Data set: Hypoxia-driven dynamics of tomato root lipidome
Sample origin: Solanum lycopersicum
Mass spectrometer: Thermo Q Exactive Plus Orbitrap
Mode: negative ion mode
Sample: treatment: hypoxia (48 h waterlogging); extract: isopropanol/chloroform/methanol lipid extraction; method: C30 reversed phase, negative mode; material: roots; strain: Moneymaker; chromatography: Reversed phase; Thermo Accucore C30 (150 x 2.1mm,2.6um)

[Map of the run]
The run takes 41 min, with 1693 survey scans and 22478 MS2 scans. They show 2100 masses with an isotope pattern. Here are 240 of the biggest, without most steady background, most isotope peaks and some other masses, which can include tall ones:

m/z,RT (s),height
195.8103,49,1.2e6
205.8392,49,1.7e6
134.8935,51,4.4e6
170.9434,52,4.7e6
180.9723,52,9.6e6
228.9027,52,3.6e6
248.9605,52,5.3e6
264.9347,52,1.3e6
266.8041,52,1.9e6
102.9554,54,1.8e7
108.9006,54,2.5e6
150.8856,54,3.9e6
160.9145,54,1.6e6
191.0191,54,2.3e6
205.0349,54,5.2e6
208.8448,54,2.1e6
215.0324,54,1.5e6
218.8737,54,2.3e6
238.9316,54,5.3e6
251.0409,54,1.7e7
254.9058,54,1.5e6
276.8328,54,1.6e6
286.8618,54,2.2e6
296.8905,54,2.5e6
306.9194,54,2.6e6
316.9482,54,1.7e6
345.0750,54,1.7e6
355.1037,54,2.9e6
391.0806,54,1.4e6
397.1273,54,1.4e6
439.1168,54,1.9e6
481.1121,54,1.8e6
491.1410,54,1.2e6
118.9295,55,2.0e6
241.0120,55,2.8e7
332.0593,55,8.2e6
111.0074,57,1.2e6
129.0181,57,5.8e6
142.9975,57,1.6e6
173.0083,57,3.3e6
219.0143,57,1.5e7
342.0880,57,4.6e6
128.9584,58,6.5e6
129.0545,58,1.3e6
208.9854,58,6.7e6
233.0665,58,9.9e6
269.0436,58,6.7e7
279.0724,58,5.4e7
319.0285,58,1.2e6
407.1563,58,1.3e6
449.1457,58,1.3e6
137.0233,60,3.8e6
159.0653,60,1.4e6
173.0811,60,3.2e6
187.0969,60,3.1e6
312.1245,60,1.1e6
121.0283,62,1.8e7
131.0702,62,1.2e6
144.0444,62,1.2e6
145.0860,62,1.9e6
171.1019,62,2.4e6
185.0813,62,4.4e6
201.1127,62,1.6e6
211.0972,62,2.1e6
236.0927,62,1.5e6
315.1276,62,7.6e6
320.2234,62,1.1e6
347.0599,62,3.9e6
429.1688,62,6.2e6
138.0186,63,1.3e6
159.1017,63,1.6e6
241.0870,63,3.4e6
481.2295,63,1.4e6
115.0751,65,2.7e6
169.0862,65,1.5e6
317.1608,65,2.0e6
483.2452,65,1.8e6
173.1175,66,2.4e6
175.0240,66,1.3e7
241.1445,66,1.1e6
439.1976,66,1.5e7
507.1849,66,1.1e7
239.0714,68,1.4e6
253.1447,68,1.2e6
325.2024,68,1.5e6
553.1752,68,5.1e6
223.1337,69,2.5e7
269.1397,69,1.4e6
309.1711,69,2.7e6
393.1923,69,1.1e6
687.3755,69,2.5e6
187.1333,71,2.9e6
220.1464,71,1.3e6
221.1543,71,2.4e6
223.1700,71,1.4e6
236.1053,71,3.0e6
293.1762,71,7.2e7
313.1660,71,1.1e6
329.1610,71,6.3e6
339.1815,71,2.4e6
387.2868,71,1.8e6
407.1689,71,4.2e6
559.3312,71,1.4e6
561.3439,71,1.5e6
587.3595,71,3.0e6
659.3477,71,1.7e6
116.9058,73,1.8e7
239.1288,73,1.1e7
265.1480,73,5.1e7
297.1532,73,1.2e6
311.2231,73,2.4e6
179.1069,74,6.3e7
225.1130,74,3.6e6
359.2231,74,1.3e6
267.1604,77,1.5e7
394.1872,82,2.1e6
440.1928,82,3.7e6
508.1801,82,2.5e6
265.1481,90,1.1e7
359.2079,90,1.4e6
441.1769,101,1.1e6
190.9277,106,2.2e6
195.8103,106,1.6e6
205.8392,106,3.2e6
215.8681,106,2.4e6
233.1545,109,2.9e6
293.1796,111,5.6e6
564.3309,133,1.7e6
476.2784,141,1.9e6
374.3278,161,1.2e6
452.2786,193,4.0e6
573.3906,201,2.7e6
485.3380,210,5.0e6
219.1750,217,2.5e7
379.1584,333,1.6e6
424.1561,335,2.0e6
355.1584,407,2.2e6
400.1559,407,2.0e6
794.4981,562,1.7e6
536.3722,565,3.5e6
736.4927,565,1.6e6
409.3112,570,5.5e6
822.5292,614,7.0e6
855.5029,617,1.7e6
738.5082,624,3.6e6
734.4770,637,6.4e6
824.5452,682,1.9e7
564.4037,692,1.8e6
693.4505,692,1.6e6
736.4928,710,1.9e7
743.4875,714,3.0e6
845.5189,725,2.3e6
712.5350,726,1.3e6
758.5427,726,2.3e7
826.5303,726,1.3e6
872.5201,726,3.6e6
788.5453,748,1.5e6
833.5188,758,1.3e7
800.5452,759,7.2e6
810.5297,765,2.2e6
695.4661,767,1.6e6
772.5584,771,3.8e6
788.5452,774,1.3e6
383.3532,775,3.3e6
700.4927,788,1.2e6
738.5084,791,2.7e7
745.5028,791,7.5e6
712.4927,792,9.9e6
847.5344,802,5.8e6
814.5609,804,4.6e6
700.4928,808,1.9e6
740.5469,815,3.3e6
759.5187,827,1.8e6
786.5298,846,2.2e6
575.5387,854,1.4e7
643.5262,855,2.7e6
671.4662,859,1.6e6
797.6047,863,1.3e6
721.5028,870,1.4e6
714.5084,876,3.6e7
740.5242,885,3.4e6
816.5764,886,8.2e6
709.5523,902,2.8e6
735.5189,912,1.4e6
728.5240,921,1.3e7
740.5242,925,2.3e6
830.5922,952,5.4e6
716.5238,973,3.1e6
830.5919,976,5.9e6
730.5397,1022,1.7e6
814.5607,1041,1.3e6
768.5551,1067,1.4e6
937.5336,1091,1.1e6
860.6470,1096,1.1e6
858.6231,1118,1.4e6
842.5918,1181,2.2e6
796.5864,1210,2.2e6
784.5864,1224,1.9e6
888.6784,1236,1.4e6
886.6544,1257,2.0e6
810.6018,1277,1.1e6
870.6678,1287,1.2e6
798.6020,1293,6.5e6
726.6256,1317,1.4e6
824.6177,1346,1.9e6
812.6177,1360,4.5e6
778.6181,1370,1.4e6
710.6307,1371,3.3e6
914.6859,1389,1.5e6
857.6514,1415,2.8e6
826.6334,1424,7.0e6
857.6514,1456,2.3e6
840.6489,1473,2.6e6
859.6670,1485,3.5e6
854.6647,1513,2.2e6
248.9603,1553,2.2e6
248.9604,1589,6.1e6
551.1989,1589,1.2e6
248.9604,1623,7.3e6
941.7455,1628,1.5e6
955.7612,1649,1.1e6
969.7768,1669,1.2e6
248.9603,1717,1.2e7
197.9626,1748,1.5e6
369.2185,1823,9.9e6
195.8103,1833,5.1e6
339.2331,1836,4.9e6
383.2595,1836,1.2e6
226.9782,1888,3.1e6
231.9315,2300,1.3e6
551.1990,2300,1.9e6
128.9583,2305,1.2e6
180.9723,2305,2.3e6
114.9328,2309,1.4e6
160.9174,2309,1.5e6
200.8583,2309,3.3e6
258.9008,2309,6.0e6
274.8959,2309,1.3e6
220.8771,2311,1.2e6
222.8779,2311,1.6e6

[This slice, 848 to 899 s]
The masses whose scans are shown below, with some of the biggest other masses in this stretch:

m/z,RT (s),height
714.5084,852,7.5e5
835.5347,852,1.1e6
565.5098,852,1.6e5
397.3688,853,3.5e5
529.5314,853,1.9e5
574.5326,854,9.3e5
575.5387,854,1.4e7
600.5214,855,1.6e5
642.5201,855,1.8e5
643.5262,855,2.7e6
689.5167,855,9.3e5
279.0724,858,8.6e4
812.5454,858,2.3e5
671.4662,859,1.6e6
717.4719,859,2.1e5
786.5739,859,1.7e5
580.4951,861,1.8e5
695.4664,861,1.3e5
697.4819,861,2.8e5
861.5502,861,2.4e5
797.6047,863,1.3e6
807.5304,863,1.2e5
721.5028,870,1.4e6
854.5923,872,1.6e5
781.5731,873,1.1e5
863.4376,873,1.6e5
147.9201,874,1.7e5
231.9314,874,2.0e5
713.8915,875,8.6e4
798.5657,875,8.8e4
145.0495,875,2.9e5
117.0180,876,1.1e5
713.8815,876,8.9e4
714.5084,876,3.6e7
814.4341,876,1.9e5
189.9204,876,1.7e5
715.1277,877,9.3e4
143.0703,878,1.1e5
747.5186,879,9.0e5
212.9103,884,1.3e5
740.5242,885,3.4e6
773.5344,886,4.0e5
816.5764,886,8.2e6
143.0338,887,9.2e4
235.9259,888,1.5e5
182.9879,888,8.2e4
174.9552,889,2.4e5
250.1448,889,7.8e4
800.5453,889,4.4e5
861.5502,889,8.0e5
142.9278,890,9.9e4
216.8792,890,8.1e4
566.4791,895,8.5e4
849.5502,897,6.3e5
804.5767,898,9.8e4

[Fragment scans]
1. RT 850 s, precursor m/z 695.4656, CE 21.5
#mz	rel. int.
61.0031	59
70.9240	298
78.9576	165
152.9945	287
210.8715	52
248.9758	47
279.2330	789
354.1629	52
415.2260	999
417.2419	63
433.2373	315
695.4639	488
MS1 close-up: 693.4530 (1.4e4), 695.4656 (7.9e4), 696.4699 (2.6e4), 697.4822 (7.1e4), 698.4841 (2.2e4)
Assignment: The fragments point to phosphatidic acid: PA 18:2_18:2, C39H69O8P, [M-H]-. Chain lengths come from the fragments; sn-positions and double-bond positions are open.
Peak formulas, by exact mass: m/z 279.2330 C18H31O2- | m/z 415.2260 C21H36O6P- | m/z 417.2419 C21H38O6P- | m/z 695.4639 C39H68O8P- precursor

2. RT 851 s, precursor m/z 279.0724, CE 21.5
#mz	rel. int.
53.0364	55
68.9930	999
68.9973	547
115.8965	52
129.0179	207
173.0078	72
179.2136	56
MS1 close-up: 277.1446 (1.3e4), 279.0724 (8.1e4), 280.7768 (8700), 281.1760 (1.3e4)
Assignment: Tentative composition C10H15O9-. This scan alone may not settle the call.

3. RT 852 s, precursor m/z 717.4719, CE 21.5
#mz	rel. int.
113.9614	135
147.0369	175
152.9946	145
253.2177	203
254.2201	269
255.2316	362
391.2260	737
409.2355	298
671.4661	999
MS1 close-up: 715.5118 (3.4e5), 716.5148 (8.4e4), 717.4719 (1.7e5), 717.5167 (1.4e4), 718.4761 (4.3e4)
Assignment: [M-H]- of PG 16:1_16:1, C38H71O10P (rule-based lipid annotation).
Peak formulas, by exact mass: m/z 253.2177 C16H29O2- | m/z 391.2260 C19H36O6P- | m/z 409.2355 C19H38O7P- | m/z 671.4661 C37H68O8P-

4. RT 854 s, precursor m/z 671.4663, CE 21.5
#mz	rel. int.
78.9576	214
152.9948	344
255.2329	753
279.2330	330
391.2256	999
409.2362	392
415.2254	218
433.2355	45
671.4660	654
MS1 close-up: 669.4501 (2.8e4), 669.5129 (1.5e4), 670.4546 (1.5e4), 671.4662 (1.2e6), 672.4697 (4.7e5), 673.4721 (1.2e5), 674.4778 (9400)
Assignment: PA 16:0_18:2, C37H69O8P, [M-H]-; phosphatidic acid by its class-specific fragments.
Peak formulas, by exact mass: m/z 255.2329 C16H31O2- | m/z 279.2330 C18H31O2- | m/z 391.2256 C19H36O6P- | m/z 409.2362 C19H38O7P- | m/z 415.2254 C21H36O6P- | m/z 433.2355 C21H38O7P- | m/z 671.4660 C37H68O8P- precursor

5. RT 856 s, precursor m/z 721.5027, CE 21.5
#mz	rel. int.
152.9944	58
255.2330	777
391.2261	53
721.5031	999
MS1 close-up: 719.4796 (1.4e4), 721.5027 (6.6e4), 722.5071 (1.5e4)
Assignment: Lipid: PG 16:0_16:0 (C38H75O10P, [M-H]-).
Peak formulas, by exact mass: m/z 255.2330 C16H31O2- | m/z 391.2261 C19H36O6P- | m/z 721.5031 C38H74O10P- precursor

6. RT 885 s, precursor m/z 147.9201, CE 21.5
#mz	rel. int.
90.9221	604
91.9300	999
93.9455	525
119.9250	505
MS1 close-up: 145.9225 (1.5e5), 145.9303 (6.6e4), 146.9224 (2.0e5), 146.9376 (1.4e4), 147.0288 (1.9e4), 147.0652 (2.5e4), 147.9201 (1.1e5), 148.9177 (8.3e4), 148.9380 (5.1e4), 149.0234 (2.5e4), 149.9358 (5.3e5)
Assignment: Likely inorganic or metal-containing ion.

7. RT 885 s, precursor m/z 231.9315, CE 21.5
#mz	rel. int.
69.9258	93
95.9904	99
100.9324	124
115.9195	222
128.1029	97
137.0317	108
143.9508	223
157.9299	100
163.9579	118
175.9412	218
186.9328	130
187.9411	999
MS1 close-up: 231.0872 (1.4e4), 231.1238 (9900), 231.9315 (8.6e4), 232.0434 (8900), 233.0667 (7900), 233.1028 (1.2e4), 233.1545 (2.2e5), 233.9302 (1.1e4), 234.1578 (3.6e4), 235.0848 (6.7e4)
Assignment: Likely inorganic or metal-containing ion.

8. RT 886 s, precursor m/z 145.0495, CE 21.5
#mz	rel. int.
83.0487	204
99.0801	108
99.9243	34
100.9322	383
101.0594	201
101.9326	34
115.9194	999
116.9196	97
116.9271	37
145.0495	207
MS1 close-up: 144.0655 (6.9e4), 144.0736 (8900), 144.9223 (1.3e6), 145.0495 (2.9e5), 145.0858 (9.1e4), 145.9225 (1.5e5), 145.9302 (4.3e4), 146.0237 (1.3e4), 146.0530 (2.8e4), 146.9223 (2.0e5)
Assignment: Likely inorganic or metal-containing ion. The spectrum may be mixed.

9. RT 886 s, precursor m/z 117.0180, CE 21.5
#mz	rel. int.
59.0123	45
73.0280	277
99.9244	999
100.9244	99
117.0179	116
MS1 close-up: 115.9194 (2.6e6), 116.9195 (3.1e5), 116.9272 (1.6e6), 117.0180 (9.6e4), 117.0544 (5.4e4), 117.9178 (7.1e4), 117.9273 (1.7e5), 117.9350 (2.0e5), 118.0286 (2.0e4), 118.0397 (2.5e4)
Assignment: Likely inorganic or metal-containing ion. The spectrum may be mixed.

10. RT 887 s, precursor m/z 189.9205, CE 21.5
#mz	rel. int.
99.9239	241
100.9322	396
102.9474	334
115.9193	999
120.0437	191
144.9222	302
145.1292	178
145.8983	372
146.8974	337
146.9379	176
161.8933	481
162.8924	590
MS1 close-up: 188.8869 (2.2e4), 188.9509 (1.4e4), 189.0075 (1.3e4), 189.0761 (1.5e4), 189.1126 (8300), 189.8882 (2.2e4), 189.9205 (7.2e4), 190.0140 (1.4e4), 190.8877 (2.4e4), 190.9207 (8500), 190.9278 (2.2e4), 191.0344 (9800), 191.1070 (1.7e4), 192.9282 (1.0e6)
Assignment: Likely inorganic or metal-containing ion.

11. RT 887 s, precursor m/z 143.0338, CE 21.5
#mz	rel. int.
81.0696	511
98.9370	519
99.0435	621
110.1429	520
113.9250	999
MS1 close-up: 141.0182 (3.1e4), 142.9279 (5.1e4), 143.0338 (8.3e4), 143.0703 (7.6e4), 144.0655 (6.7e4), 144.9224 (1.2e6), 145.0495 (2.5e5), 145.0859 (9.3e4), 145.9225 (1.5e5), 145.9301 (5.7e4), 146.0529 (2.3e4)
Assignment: Likely inorganic or metal-containing ion. This scan alone may not settle the call. The spectrum may be mixed.

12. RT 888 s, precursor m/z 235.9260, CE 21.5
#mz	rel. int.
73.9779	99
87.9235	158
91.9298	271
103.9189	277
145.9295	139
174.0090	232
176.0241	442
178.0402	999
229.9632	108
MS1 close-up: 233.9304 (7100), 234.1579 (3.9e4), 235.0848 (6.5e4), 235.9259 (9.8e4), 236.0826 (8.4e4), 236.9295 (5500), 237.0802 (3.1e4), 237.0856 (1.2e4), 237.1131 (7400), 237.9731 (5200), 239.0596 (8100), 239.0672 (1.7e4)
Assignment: Likely inorganic or metal-containing ion. This scan alone may not settle the call.

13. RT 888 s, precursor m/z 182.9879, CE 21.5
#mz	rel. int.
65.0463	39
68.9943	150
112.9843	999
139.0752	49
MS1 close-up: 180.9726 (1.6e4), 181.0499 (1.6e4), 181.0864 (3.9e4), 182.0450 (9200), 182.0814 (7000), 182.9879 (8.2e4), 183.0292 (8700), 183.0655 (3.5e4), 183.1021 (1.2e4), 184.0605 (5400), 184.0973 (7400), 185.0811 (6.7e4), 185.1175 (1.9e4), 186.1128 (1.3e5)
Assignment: Likely inorganic or metal-containing ion. This scan alone may not settle the call.

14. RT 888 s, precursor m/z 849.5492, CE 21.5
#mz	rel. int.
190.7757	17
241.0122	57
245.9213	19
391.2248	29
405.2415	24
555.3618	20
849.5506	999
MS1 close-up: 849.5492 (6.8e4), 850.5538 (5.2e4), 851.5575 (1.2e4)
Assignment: A weak lead: PI 35:1, C44H83O13P, [M-H]-. This scan alone may not settle the call.
Peak formulas, by exact mass: m/z 241.0122 C6H10O8P- | m/z 391.2248 C19H36O6P- | m/z 405.2415 C20H38O6P- | m/z 849.5506 C44H82O13P- precursor

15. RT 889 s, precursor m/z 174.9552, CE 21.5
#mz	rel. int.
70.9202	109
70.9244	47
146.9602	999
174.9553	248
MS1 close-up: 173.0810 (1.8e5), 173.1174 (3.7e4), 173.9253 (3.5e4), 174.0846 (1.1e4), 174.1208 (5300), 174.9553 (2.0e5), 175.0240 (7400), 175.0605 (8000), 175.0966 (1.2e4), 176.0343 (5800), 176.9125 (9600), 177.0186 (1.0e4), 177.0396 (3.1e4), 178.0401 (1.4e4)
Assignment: Tentative composition C4ClN2O4-.
Structure candidates for C4HClN2O4 [M-H]-, most likely first: 1-chloro-1,3-diazinane-2,4,5,6-tetrone, O=C1NC(=O)N(Cl)C(=O)C1=O (16%) | O=C1NC(=O)C(=O)N(Cl)C1=O (in silico) (8%) | O=C1NC(=O)C([N+](=O)[O-])=C1Cl (in silico) (3%) | none of these (73%)
Peak formulas, by exact mass: m/z 146.9602 C3ClN2O3- | m/z 174.9553 C4ClN2O4- precursor

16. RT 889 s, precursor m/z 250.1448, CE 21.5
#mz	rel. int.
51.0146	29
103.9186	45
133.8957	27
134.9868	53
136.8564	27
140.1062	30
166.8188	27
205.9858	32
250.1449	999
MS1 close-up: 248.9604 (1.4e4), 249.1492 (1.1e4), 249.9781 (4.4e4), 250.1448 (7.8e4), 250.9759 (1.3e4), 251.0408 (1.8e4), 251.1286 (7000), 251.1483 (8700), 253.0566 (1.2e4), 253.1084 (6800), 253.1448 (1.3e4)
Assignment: Likely inorganic or metal-containing ion. This scan alone may not settle the call.

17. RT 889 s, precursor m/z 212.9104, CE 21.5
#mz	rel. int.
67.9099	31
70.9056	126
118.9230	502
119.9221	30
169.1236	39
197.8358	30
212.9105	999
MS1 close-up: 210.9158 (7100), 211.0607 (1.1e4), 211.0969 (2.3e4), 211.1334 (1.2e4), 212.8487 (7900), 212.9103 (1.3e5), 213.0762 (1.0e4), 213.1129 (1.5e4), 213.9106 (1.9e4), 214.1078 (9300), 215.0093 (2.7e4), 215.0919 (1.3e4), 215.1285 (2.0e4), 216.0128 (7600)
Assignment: Likely inorganic or metal-containing ion. This scan alone may not settle the call.

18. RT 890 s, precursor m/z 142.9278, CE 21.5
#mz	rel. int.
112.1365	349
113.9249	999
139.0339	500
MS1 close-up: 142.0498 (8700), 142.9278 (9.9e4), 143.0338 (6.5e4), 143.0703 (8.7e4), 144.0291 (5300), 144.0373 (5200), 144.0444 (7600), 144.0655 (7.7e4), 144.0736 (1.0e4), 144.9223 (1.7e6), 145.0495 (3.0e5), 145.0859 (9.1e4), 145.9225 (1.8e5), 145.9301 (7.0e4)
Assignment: Likely inorganic or metal-containing ion. This scan alone may not settle the call. The spectrum may be mixed.

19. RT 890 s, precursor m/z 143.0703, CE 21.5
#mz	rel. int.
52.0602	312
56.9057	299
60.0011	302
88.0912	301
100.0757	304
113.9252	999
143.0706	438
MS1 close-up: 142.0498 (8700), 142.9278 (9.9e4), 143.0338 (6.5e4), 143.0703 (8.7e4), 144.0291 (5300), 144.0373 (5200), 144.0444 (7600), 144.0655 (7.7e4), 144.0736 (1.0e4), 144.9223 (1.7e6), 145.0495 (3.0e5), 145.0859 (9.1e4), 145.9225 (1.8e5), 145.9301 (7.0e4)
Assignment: Likely inorganic or metal-containing ion. This scan alone may not settle the call. The spectrum may be mixed.

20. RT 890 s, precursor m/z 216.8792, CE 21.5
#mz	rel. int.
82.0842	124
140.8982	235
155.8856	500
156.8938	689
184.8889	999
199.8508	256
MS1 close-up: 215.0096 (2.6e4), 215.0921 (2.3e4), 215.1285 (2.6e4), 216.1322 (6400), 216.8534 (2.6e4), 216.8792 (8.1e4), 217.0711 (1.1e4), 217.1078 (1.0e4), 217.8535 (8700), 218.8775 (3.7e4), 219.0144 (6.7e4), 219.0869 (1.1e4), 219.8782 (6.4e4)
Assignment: Likely inorganic or metal-containing ion.

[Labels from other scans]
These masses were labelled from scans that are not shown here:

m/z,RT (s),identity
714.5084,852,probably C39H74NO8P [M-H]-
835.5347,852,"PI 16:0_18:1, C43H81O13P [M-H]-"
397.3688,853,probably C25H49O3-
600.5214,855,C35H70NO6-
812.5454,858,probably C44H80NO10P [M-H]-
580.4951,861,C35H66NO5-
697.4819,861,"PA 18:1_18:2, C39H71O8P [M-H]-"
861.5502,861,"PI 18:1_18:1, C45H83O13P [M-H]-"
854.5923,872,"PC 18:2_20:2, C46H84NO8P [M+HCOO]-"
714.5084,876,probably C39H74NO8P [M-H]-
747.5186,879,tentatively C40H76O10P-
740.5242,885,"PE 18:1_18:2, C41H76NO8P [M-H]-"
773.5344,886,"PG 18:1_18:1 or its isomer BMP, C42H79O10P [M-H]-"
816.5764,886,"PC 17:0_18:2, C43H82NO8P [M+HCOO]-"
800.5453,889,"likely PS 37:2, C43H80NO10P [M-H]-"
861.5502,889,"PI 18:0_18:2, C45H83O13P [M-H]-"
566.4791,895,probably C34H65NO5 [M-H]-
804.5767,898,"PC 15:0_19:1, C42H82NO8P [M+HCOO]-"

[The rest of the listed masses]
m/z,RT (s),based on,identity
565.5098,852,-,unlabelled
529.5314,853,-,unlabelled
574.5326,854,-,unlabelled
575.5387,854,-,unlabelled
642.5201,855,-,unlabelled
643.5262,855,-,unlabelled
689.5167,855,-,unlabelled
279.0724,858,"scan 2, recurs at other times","tentatively C10H15O9- (perhaps background, or a peak's tail)"
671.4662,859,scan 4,"PA 16:0_18:2, C37H69O8P [M-H]-"
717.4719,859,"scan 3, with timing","PG 16:1_16:1 or its isomer BMP, C38H71O10P [M-H]-, though it may just be [M+HCOO]- of the molecule that gives 671.4662 (PA 16:0_18:2)"
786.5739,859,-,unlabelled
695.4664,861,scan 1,"PA 18:2_18:2, C39H69O8P [M-H]-"
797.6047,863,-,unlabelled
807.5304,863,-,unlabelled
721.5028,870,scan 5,"PG 16:0_16:0 or its isomer BMP, C38H75O10P [M-H]-"
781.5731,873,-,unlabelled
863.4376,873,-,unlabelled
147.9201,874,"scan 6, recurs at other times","probably an inorganic or metal-containing ion (perhaps background, or a peak's tail)"
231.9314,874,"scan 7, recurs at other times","probably an inorganic or metal-containing ion (perhaps background, or a peak's tail)"
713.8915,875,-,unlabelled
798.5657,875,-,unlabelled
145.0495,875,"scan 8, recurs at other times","probably an inorganic or metal-containing ion (perhaps background, or a peak's tail)"
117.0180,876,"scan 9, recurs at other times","probably an inorganic or metal-containing ion (perhaps background, or a peak's tail)"
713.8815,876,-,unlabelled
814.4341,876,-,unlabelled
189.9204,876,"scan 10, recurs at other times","probably an inorganic or metal-containing ion (perhaps background, or a peak's tail)"
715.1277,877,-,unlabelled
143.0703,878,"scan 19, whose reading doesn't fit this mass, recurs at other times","unlabelled (perhaps background, or a peak's tail)"
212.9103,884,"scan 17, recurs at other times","probably an inorganic or metal-containing ion (perhaps background, or a peak's tail)"
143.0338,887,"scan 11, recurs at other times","probably an inorganic or metal-containing ion (perhaps background, or a peak's tail)"
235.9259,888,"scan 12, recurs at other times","probably an inorganic or metal-containing ion (perhaps background, or a peak's tail)"
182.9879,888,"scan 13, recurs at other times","probably an inorganic or metal-containing ion (perhaps background, or a peak's tail)"
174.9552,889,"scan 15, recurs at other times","tentatively C4ClN2O4- (perhaps background, or a peak's tail)"
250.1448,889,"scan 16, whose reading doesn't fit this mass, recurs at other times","unlabelled (perhaps background, or a peak's tail)"
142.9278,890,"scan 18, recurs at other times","probably an inorganic or metal-containing ion (perhaps background, or a peak's tail)"
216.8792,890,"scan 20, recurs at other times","probably an inorganic or metal-containing ion (perhaps background, or a peak's tail)"
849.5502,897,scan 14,"tentatively PI 35:1, C44H83O13P [M-H]-"